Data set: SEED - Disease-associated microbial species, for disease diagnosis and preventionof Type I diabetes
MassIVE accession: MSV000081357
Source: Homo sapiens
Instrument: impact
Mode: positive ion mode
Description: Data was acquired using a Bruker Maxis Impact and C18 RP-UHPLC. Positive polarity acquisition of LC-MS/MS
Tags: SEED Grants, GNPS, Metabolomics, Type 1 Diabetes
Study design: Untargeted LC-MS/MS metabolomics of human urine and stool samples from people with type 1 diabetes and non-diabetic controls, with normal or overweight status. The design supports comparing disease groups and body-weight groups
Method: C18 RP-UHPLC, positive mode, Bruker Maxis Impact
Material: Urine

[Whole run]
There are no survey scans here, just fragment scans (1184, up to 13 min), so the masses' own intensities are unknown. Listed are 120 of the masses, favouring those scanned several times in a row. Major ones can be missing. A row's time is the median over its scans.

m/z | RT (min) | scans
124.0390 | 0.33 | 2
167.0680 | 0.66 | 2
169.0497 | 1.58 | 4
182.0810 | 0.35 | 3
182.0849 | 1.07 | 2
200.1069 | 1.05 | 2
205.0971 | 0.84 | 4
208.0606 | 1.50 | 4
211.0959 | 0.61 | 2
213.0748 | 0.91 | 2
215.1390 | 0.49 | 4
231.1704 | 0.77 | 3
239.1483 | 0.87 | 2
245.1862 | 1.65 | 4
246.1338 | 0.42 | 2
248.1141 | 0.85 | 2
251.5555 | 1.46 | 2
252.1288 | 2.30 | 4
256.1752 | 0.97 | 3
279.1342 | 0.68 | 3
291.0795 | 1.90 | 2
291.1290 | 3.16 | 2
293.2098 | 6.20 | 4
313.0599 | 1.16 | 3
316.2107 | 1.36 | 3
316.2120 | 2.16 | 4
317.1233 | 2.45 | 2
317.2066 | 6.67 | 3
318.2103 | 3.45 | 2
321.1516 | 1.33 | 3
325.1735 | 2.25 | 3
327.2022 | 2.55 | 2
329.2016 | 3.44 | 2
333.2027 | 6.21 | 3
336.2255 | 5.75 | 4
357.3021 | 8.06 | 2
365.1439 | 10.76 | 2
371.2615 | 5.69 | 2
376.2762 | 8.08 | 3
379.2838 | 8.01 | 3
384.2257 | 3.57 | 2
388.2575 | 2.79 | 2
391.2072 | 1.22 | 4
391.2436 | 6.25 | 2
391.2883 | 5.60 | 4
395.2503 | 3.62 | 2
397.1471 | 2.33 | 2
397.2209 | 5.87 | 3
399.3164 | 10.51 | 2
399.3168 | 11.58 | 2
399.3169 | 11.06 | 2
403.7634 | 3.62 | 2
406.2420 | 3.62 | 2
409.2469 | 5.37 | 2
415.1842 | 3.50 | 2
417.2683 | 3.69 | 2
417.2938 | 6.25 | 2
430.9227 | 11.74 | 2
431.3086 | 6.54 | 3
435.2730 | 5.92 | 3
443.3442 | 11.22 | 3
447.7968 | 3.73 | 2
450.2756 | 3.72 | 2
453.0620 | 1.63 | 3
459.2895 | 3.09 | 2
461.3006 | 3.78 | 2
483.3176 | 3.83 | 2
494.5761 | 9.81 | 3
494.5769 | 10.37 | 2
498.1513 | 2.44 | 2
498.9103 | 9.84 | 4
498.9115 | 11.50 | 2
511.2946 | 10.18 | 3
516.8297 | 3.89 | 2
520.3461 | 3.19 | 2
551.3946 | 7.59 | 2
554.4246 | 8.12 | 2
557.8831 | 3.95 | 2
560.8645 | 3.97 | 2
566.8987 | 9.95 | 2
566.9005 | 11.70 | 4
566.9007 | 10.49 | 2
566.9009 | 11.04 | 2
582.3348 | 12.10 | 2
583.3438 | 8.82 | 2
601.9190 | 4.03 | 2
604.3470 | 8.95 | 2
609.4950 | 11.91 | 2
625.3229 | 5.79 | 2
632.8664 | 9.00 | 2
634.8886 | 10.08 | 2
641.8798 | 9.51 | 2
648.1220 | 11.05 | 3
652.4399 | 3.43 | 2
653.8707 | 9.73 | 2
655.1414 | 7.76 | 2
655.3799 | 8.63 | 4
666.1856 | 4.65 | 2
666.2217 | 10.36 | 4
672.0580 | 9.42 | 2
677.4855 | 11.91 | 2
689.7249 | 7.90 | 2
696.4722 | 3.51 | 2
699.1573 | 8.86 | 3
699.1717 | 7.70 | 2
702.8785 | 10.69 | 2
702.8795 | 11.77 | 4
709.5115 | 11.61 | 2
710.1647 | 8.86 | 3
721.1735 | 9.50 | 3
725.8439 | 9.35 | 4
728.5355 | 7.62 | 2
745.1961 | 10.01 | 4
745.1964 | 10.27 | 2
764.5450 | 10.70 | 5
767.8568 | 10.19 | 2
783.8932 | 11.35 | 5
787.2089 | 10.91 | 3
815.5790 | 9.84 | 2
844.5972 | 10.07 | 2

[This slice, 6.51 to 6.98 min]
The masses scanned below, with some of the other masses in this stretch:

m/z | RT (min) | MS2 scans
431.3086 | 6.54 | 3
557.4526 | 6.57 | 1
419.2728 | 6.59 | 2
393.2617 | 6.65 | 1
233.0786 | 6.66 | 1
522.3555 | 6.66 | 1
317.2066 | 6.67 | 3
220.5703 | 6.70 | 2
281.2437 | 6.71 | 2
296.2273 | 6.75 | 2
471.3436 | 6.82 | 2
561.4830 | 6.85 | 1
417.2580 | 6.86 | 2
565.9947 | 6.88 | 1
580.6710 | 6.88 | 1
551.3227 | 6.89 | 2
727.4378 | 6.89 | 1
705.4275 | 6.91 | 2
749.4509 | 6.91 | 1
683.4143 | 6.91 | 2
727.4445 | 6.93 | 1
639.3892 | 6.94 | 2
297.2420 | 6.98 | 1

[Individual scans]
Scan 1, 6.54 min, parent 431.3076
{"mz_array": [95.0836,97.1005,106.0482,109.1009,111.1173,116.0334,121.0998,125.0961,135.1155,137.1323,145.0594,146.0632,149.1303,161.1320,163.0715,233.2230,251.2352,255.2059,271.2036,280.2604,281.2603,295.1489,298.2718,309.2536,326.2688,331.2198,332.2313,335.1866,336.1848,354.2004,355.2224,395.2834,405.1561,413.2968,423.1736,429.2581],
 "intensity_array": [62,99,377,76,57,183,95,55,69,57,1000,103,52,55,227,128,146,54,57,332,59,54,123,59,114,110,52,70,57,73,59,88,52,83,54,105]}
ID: Tentatively N-3-hydroxy-13-methyl-hexadecanoyl glycyl-serine, CC(C)CCCCCCCCCCCC(O)CC(=O)NCC(=O)NC(CO)C(=O)O or a related isomer (C22H42N2O6, [M+H]+). Likely class: Carboxylic acids and derivatives. This scan alone may not settle the call.

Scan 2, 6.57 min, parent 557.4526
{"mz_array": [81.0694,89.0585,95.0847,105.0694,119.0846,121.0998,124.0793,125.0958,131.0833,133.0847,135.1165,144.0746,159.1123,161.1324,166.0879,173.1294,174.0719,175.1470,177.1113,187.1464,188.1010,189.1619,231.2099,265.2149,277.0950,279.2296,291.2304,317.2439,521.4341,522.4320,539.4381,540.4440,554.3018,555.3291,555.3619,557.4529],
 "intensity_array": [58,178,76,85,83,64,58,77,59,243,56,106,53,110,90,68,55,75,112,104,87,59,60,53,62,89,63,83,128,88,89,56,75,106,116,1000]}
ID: Losses from the precursor: H2O to 539.4381, 2 H2O to 521.4341. Best ion formula, uncertain: C36H61O4+. This scan alone may not settle the call.

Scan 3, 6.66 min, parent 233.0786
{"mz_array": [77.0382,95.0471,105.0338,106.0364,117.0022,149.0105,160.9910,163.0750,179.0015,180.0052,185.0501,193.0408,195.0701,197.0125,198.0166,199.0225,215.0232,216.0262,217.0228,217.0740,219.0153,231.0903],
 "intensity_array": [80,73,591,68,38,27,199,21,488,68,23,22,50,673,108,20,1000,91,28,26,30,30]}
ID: Ion formula C11H14NaO4+; adduct and structure open. Another ion of the same compound would help confirm this. Much of the strong signal is not assigned to this ion.

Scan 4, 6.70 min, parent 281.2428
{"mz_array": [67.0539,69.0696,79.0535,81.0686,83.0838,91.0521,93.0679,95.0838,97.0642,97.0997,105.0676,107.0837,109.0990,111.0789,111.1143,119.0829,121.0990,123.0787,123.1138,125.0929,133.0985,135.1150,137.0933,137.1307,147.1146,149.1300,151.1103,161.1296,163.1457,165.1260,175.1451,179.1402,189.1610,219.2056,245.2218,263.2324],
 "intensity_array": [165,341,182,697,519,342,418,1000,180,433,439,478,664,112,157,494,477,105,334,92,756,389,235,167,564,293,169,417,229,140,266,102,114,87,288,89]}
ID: Losses from the precursor: 2 H2O to 245.2218. By mass alone: 97.0997 C7H13+, 83.0838 C6H11+, 69.0696 C5H9+. Formula: undetermined. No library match.

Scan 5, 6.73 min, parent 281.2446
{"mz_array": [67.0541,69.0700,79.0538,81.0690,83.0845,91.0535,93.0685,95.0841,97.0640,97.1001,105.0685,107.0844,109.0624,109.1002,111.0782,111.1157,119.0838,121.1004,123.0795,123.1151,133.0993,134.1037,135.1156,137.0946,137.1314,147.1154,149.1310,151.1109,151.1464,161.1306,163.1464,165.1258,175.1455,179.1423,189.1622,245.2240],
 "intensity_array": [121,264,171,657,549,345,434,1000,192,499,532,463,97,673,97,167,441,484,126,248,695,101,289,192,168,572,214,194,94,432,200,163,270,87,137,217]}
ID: Losses from the precursor: 2 H2O to 245.2240. By mass alone: 111.1157 C8H15+, 97.1001 C7H13+, 83.0845 C6H11+, 69.0700 C5H9+. Tentative formulas, best first: C18H33O2+ 0.67. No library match.

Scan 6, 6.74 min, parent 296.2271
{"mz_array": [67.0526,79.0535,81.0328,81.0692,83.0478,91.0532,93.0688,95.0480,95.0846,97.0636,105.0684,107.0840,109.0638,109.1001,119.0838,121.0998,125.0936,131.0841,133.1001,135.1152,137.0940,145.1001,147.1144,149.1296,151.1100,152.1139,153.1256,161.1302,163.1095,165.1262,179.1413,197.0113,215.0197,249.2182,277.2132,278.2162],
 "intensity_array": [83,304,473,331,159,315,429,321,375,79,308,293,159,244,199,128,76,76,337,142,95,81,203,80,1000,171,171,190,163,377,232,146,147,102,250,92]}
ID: A weak lead: FA 18:3;O, C18H30O3, [M+H]+. The selected precursor is its M+1 isotope peak.

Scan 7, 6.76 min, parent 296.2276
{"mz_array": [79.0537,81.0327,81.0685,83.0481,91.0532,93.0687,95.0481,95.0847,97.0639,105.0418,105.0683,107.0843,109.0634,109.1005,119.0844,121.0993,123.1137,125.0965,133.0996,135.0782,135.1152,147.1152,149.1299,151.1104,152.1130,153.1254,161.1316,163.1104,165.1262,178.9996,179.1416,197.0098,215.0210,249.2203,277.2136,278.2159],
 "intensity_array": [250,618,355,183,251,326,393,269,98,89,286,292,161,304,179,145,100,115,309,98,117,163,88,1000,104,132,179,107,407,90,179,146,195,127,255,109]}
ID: A weak lead: FA 18:3;O, C18H30O3, [M+H]+. The selected precursor is its M+1 isotope peak.

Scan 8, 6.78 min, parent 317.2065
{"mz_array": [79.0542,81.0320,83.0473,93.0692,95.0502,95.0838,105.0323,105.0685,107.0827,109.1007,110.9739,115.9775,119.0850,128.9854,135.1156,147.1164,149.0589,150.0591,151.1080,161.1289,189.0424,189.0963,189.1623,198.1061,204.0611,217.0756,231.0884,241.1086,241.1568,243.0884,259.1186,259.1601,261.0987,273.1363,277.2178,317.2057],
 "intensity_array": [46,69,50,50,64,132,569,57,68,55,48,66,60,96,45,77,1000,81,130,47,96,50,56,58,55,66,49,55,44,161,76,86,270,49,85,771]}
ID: A weak lead: FA 18:3;O, C18H30O3, [M+Na]+. Another ion of the same compound would help confirm this.

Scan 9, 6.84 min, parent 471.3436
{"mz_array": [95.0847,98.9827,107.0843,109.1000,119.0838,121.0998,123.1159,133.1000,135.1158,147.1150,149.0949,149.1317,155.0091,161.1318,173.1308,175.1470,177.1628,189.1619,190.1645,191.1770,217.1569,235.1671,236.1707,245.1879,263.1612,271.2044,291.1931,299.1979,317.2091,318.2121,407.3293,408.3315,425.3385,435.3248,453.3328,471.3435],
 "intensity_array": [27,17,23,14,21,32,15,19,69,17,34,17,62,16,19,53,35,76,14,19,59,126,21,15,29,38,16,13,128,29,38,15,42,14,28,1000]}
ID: Losses from the precursor: H2O to 453.3328, 2 H2O to 435.3248, CH2O2 to 425.3385, CH2O2 + H2O to 407.3293. [M+H]+ of C30H46O4, probably enoxolone, CC1(C(=O)O)CCC2(C)CCC3(C)C(=CC(=O)C4C5(C)CCC(O)C(C)(C)C5CCC43C)C2C1.
Structure candidates for C30H46O4 [M+H]+, most likely first:
  86% enoxolone, CC1(C(=O)O)CCC2(C)CCC3(C)C(=CC(=O)C4C5(C)CCC(O)C(C)(C)C5CCC43C)C2C1
  14% something else

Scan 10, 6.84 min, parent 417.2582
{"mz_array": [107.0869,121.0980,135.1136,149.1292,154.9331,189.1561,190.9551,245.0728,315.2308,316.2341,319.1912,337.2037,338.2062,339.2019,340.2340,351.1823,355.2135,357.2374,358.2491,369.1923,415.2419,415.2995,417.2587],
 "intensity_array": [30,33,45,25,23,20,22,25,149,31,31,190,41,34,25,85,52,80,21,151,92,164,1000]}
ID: Losses from the precursor: C2H4O2 to 357.2374. By mass alone: 107.0869 C8H11+. Formula: undetermined. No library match.

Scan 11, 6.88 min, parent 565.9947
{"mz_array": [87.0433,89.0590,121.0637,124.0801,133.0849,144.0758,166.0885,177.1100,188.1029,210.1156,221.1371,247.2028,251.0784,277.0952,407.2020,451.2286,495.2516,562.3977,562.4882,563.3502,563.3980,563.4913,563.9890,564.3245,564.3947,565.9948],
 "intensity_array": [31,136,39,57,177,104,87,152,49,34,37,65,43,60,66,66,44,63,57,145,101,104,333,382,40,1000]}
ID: By mass alone: 89.0590 C4H9O2+, 87.0433 C4H7O2+. Commonly read as 89.0590 (polyethylene glycol unit), though other structures fit. Formula: undetermined. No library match.

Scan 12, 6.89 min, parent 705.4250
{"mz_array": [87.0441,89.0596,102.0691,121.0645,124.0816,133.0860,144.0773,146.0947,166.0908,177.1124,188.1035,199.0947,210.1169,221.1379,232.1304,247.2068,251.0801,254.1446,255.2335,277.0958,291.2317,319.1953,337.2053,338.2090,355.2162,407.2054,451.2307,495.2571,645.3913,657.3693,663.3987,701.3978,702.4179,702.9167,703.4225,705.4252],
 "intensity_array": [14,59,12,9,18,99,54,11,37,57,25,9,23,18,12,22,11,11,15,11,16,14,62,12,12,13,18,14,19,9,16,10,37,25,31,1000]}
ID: By mass alone: 89.0596 C4H9O2+, 87.0441 C4H7O2+. Commonly read as 89.0596 (polyethylene glycol unit), though other structures fit. Formula: undetermined. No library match.

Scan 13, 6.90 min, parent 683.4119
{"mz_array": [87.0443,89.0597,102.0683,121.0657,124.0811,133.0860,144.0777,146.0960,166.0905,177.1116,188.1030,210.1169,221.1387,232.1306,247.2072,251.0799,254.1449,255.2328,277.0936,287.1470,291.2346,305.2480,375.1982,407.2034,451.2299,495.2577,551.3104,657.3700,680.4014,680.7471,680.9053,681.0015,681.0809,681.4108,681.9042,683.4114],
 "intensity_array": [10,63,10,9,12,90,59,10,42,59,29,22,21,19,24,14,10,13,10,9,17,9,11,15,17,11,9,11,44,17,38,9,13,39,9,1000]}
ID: By mass alone: 89.0597 C4H9O2+, 87.0443 C4H7O2+. Commonly read as 89.0597 (polyethylene glycol unit), though other structures fit. Formula: undetermined. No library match.

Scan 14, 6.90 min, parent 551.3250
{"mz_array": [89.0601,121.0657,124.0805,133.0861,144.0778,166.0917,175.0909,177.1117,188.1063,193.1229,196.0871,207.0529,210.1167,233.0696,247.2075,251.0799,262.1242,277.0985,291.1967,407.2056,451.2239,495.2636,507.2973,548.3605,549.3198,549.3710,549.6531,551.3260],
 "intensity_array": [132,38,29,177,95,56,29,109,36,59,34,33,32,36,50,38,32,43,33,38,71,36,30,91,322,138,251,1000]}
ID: Losses from the precursor: C4H8 to 495.2636. By mass alone: 89.0601 C4H9O2+. Commonly read as 89.0601 (polyethylene glycol unit), though other structures fit. Formula: undetermined. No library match.

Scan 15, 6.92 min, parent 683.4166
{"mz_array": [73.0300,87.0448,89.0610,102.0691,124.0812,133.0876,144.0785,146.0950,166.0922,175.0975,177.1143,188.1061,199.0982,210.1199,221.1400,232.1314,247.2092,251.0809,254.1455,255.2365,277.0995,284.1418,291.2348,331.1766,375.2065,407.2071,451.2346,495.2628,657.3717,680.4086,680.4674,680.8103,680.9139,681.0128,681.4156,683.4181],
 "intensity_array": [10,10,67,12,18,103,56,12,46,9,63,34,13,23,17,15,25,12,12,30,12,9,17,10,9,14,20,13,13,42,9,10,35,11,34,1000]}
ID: By mass alone: 89.0610 C4H9O2+, 87.0448 C4H7O2+, 73.0300 C3H5O2+. Commonly read as 89.0610 (polyethylene glycol unit), though other structures fit. Formula: undetermined. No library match.

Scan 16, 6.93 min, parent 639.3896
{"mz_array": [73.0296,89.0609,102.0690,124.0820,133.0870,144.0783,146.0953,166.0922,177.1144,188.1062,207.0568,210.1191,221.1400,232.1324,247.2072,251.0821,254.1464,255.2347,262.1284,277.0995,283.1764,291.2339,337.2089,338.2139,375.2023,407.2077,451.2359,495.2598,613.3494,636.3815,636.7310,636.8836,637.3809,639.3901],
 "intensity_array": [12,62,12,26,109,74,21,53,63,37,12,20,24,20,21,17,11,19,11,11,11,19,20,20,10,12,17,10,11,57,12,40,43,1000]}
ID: By mass alone: 89.0609 C4H9O2+, 73.0296 C3H5O2+. Commonly read as 89.0609 (polyethylene glycol unit), though other structures fit. Formula: undetermined. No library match.

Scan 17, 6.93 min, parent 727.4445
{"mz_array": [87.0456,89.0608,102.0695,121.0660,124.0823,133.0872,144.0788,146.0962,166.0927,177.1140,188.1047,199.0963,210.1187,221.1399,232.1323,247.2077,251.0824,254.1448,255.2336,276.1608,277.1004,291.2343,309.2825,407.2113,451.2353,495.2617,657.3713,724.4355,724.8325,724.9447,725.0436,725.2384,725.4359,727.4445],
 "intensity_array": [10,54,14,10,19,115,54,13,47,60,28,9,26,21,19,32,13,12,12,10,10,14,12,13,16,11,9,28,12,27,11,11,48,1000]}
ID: By mass alone: 89.0608 C4H9O2+, 87.0456 C4H7O2+. Commonly read as 89.0608 (polyethylene glycol unit), though other structures fit. Formula: undetermined. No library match.

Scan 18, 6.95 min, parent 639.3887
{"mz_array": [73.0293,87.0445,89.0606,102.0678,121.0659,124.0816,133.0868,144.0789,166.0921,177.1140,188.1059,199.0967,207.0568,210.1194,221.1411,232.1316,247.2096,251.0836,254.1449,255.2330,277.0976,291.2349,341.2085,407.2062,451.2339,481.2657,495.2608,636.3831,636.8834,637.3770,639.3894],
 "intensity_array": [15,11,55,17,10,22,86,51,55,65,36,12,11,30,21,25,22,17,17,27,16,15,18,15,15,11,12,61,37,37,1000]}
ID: By mass alone: 89.0606 C4H9O2+, 87.0445 C4H7O2+, 73.0293 C3H5O2+. Commonly read as 89.0606 (polyethylene glycol unit), though other structures fit. Formula: undetermined. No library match.

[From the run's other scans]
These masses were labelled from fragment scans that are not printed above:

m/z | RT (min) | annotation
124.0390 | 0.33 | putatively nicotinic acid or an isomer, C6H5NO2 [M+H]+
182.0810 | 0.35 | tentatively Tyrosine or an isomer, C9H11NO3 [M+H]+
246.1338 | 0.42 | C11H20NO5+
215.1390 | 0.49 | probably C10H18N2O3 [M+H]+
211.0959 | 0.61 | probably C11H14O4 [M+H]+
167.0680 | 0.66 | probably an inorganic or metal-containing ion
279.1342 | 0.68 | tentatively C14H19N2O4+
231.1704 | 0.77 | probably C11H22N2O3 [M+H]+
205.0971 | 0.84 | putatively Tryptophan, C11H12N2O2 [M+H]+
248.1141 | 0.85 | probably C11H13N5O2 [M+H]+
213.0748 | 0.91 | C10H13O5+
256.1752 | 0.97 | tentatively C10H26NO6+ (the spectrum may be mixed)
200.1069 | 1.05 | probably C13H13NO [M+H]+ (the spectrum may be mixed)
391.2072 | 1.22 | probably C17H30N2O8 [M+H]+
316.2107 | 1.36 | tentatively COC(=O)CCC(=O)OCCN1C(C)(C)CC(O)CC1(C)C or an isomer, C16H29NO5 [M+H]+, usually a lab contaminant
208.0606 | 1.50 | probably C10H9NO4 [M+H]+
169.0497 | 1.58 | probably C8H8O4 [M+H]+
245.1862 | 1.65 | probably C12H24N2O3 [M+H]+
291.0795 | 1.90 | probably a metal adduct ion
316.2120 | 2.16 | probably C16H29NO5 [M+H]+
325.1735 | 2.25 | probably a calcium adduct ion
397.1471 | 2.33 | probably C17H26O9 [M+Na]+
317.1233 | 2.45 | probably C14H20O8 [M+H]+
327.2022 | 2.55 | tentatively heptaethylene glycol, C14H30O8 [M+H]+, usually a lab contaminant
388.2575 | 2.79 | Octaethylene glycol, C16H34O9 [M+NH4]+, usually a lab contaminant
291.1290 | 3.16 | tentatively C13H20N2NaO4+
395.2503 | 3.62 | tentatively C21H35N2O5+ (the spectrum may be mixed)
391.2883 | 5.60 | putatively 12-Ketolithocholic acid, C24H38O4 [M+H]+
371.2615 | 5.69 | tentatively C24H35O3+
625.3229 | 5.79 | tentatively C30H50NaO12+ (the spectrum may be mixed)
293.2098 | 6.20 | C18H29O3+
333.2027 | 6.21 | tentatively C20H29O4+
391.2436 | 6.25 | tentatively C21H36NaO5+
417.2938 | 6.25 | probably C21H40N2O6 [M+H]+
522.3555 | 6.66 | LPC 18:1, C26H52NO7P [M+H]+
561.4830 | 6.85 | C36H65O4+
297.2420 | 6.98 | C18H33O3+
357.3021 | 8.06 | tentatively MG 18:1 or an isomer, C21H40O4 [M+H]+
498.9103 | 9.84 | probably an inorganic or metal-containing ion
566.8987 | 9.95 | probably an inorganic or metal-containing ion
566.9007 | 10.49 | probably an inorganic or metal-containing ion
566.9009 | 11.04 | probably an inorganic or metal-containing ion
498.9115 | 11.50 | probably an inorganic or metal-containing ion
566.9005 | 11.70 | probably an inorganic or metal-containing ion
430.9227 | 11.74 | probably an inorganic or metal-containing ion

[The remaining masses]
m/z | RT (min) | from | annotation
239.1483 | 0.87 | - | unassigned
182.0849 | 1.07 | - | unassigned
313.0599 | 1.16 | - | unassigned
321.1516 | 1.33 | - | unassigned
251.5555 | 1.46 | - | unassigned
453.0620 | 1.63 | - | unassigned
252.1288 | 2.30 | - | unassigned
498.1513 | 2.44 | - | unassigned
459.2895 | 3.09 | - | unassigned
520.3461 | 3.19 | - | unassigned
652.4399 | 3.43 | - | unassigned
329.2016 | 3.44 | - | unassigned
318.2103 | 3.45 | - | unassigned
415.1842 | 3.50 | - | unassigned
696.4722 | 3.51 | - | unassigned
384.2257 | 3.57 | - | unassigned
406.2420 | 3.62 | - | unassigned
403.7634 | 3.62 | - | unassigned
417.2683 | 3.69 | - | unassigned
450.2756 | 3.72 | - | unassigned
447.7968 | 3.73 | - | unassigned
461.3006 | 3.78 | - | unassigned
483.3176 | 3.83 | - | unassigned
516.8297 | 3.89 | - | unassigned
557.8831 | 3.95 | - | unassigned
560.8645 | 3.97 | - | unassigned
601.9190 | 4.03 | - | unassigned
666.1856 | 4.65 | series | probably an ethoxylated polymer, one of a series with steps of C2H4O
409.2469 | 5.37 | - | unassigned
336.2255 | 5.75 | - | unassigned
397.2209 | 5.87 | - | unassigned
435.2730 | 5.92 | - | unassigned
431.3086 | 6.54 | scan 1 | tentatively N-3-hydroxy-13-methyl-hexadecanoyl glycyl-serine or an isomer, C22H42N2O6 [M+H]+
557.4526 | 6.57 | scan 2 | tentatively C36H61O4+
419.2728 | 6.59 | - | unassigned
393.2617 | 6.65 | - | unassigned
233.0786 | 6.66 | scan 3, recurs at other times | probably C11H14NaO4+ (the spectrum may be mixed) (perhaps background, or a peak's tail)
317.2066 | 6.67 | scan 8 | tentatively FA 18:3;O, C18H30O3 [M+Na]+
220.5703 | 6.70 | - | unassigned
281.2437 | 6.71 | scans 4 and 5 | unassigned
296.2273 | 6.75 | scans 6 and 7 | perhaps an isotope peak of C18H31O3+
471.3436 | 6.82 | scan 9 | likely enoxolone, C30H46O4 [M+H]+
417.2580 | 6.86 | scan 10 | unassigned
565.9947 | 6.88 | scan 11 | unassigned
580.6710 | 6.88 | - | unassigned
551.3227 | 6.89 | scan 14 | unassigned
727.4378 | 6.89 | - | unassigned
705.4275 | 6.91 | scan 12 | unassigned
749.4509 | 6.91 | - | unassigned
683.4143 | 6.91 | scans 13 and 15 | unassigned
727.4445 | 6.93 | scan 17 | unassigned
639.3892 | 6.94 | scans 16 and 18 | unassigned
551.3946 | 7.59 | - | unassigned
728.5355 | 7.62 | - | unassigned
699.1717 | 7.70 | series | probably an ethoxylated polymer, one of a series with steps of C2H4O
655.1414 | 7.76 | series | probably an ethoxylated polymer, one of a series with steps of C2H4O
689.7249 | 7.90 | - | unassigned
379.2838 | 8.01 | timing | probably [M+Na]+ of the molecule that gives 357.3021 (tentatively MG 18:1 or an isomer)
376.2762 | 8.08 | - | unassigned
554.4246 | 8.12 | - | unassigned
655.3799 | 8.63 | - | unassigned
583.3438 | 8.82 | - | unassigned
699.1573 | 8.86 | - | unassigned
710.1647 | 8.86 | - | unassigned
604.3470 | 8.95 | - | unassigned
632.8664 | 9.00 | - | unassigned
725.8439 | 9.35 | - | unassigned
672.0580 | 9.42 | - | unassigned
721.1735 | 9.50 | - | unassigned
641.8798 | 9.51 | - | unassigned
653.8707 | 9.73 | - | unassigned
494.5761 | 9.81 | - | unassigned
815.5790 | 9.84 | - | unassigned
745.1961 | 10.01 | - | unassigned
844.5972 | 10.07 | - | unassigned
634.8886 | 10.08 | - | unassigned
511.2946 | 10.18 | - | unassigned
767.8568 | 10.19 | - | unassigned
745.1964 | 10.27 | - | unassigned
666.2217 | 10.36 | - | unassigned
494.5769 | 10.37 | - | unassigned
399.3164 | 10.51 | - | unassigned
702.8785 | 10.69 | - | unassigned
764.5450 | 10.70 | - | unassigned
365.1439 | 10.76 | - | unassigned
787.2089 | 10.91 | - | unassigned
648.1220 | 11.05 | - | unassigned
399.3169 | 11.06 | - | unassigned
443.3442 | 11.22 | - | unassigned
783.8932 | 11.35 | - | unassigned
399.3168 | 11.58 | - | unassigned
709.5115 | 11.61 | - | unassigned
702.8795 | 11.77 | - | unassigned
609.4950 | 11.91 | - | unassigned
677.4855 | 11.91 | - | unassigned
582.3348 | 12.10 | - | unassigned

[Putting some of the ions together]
- At 8.06 min, 2 masses probably come from one molecule, tentatively MG 18:1 or an isomer (C21H40O4): 357.3021 [M+H]+ and 379.2838 [M+Na]+.